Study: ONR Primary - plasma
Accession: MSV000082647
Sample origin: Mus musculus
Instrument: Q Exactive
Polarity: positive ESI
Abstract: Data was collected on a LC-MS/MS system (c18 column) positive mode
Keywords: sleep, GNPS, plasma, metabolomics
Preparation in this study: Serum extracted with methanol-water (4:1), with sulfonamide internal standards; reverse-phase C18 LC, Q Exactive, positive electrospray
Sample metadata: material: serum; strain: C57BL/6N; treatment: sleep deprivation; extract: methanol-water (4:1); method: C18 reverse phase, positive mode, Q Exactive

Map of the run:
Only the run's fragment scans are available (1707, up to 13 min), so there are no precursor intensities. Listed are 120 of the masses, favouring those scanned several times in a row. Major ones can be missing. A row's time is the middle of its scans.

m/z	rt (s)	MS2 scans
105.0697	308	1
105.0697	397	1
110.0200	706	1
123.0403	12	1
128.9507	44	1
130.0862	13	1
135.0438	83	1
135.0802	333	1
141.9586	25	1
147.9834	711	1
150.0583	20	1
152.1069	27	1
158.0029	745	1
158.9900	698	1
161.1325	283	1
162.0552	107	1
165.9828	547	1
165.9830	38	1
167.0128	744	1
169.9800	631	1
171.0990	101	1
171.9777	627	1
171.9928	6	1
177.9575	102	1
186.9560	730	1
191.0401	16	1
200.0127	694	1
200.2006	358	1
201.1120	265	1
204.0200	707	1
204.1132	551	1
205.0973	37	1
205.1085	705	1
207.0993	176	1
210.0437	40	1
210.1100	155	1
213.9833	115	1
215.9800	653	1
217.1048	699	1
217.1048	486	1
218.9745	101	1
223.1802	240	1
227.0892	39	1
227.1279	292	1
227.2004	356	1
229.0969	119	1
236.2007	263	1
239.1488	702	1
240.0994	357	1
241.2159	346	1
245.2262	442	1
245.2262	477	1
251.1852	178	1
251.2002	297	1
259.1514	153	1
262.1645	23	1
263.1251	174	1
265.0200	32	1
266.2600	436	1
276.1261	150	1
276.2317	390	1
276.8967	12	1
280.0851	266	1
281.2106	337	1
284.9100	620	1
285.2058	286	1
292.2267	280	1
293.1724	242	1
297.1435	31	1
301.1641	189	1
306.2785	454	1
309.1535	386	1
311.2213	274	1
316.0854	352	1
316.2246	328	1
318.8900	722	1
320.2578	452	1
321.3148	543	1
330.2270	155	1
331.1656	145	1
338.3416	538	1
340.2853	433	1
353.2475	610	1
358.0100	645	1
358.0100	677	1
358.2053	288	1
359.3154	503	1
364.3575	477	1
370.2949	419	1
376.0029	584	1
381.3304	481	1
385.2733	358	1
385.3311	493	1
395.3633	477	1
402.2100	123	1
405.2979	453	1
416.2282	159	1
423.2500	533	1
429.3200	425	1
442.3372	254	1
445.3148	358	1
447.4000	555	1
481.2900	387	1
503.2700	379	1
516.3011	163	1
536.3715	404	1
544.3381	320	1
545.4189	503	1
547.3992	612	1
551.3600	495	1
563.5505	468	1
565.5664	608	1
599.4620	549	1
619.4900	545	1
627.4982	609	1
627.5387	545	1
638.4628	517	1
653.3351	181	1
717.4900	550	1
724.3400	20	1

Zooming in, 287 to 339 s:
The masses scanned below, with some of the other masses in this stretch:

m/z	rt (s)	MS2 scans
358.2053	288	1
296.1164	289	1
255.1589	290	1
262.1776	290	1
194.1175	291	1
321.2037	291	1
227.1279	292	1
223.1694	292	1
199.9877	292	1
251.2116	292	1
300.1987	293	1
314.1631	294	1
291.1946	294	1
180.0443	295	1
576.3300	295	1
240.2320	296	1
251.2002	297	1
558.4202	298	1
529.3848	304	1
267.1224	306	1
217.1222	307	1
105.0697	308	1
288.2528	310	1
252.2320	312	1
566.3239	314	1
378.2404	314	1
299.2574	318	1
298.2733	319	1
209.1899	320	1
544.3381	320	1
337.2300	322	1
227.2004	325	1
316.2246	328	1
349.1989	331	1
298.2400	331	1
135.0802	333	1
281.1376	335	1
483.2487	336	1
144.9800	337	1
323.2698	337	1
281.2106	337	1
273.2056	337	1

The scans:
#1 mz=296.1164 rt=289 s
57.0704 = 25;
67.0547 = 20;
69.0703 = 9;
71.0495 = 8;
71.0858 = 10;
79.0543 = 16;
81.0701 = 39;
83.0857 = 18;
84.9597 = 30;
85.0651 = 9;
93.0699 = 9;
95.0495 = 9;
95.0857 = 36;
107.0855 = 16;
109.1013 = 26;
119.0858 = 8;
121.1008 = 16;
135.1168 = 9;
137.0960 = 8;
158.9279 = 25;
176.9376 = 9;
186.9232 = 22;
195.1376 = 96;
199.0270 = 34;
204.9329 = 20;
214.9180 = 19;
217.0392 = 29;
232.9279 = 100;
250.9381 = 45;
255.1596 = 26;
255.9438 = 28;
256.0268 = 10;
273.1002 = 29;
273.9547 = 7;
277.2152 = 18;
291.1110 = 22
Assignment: By mass alone: 109.1013 C8H13+, 95.0857 C7H11+, 81.0701 C6H9+, 67.0547 C5H7+, 57.0704 C4H9+.

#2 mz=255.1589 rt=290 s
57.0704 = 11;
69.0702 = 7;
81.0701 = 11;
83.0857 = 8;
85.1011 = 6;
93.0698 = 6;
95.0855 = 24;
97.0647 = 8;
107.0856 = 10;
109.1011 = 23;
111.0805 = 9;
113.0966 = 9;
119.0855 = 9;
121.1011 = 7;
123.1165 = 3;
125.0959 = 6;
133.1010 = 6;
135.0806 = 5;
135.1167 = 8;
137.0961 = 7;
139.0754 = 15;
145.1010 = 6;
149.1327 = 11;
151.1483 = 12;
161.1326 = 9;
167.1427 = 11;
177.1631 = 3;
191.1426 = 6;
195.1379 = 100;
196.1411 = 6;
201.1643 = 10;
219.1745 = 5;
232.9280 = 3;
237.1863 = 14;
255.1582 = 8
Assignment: Mass differences fit C2H4O2 to 195.1379, C6H10O4 to 109.1011. Fragments: 195.1379 C12H19O2+, 109.1011 C8H13+, 95.0855 C7H11+. C14H23O4+; most likely C14H22O4 as [M+H]+. No structure assigned. Estimated probability 0.86.

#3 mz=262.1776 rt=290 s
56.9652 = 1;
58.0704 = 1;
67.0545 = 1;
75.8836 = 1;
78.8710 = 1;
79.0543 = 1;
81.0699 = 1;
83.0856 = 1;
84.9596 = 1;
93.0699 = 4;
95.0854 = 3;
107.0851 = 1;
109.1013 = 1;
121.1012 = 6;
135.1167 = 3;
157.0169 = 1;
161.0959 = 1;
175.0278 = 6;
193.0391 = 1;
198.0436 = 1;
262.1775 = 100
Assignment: The ion is C14H25NNaO2+. This ion alone may not settle the call. Estimated probability 0.97.

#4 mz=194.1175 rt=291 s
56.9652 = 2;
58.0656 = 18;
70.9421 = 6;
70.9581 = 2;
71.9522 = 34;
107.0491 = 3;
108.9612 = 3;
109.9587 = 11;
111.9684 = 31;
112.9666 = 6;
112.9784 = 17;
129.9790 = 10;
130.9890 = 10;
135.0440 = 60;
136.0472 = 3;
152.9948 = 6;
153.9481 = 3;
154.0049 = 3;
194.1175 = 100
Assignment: Mass differences fit C3H9N to 135.0440. Fragments: 135.0440 C8H7O2+, 107.0491 C7H7O+, 58.0656 C3H8N+. C11H16NO2+; most likely C11H16NO2 as [M]+. No structure assigned.

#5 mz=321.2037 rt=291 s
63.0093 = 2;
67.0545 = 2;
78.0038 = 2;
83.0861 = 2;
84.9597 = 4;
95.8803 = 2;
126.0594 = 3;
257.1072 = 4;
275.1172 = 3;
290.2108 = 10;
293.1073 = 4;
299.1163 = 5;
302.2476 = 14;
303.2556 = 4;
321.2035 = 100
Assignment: Ion formula probably C17H30NaO4+. This ion alone may not settle the call.

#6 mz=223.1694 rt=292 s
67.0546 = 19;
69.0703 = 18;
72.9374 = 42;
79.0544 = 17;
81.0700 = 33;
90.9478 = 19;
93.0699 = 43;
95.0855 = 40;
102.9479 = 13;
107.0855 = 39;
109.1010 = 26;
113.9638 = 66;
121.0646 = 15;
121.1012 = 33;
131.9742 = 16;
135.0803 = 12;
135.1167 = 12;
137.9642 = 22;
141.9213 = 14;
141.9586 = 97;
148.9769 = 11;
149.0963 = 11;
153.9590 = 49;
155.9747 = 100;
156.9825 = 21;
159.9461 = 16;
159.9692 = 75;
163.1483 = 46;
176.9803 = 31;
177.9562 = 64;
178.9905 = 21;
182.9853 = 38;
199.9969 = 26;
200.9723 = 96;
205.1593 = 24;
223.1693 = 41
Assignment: Mass differences fit H2O to 205.1593, C2H4O2 to 163.1483. Assigned product ions: 163.1483 C12H19+, 95.0855 C7H11+, 93.0699 C7H9+. Ion formula probably C14H23O2+. Much of the strong signal is not assigned to this ion.

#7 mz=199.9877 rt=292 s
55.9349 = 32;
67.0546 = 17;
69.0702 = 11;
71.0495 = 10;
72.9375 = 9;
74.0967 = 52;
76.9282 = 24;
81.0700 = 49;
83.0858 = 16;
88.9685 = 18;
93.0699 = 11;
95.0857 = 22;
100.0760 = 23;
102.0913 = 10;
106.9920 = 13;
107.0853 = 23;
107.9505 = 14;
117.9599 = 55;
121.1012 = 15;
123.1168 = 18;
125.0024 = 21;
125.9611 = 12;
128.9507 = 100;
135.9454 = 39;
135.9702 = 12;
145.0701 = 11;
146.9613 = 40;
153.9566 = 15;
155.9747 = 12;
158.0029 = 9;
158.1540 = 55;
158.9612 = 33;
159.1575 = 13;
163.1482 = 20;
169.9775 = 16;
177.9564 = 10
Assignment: Likely iron adduct ion: FeC5H8N2O3+. Estimated probability 0.96.

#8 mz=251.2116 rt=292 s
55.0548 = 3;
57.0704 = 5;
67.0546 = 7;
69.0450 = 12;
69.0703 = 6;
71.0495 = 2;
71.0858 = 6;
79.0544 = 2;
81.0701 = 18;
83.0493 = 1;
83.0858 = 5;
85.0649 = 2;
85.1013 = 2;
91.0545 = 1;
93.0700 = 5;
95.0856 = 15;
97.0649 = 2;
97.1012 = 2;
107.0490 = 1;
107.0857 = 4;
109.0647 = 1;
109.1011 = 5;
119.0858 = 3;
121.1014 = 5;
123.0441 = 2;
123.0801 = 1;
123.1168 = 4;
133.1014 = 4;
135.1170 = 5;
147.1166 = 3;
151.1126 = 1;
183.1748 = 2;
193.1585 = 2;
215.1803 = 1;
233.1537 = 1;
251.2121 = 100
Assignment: Tentative formulas, best first: C15H27N2O+, score 0.73. Top candidate: [M+H]+ of C15H26N2O. If C15H27N2O+: fragment formulas: 95.0856 C7H11+, 81.0701 C6H9+, 69.0450 C3H5N2+.

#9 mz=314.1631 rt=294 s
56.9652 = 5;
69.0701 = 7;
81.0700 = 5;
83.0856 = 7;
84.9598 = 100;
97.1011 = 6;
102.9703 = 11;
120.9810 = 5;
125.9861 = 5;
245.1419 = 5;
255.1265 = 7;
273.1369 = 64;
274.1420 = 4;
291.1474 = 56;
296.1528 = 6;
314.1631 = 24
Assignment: By mass alone: 97.1011 C7H13+, 83.0856 C6H11+, 81.0700 C6H9+, 69.0701 C5H9+.

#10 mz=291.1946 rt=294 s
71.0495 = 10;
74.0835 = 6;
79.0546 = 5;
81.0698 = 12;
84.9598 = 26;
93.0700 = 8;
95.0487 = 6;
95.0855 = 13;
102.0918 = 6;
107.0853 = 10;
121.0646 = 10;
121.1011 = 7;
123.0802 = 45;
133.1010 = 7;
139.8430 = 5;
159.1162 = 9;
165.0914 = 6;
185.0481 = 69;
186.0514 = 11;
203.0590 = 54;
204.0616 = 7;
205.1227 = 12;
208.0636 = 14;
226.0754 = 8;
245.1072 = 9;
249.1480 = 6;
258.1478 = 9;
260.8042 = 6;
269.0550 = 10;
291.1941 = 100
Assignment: The ion is C18H27O3+. A better scan would help confirm this.

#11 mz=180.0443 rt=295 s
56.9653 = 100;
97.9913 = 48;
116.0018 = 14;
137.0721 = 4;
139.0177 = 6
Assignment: Likely calcium adduct ion: CaC6H10N3O+. Estimated probability 0.94.

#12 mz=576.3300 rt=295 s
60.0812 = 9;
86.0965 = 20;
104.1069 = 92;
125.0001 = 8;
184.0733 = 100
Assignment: Assigned product ions: 184.0733 C5H15NO4P+, 104.1069 C5H14NO+, 86.0965 C5H12N+. C28H51NO9P+; most likely C28H50NO9P as [M+H]+. No structure assigned. Estimated probability 0.98. Class: Glycerophospholipids.

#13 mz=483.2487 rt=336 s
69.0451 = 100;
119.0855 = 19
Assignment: By mass alone: 119.0855 C9H11+, 69.0451 C3H5N2+. Tentative formulas, best first: C27H35N2O6+, score 0.42.

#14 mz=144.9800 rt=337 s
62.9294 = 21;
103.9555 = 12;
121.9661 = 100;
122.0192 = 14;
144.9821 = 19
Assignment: Likely inorganic or metal-containing ion. Estimated probability 0.80.

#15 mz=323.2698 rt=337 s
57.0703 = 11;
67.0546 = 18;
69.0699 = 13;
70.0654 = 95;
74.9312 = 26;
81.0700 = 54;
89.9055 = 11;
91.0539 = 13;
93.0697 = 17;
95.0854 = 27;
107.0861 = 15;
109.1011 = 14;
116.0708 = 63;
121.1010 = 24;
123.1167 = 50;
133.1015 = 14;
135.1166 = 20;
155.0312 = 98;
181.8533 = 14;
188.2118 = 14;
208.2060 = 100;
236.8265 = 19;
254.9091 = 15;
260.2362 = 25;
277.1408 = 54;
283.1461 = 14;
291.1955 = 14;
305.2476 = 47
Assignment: Ion formula probably C19H35N2O2+. A better scan would help confirm this. Estimated probability 0.75.

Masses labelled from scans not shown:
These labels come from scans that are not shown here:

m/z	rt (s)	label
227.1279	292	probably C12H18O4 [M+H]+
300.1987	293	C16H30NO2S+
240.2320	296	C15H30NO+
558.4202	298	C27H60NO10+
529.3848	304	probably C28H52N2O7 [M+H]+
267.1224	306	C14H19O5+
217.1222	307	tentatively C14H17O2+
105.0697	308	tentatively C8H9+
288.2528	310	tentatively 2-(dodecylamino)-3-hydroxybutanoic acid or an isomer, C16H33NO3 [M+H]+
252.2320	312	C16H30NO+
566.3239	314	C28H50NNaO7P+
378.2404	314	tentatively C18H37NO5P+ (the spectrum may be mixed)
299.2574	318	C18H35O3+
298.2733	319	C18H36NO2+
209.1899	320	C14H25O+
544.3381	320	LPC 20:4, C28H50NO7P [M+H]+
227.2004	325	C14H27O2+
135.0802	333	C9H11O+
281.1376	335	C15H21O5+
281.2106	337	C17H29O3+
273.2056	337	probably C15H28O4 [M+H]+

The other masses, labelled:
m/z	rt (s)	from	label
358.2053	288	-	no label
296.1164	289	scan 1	no label
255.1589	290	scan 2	probably C14H22O4 [M+H]+
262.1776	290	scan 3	probably C14H25NNaO2+
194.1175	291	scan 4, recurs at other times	probably C11H16NO2 [M]+ (perhaps background, or a peak's tail)
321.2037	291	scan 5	tentatively C17H30NaO4+
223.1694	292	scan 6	tentatively C14H23O2+ (the spectrum may be mixed)
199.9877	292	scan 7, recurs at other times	probably an iron adduct ion (perhaps background, or a peak's tail)
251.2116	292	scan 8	no label
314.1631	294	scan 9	no label
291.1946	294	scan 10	probably C18H27O3+
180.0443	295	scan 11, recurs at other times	probably a calcium adduct ion (perhaps background, or a peak's tail)
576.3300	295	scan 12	probably C28H50NO9P [M+H]+
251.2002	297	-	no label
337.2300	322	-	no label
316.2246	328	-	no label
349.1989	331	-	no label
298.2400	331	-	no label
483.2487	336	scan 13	no label
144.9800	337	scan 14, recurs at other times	probably an inorganic or metal-containing ion (perhaps background, or a peak's tail)
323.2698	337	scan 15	tentatively C19H35N2O2+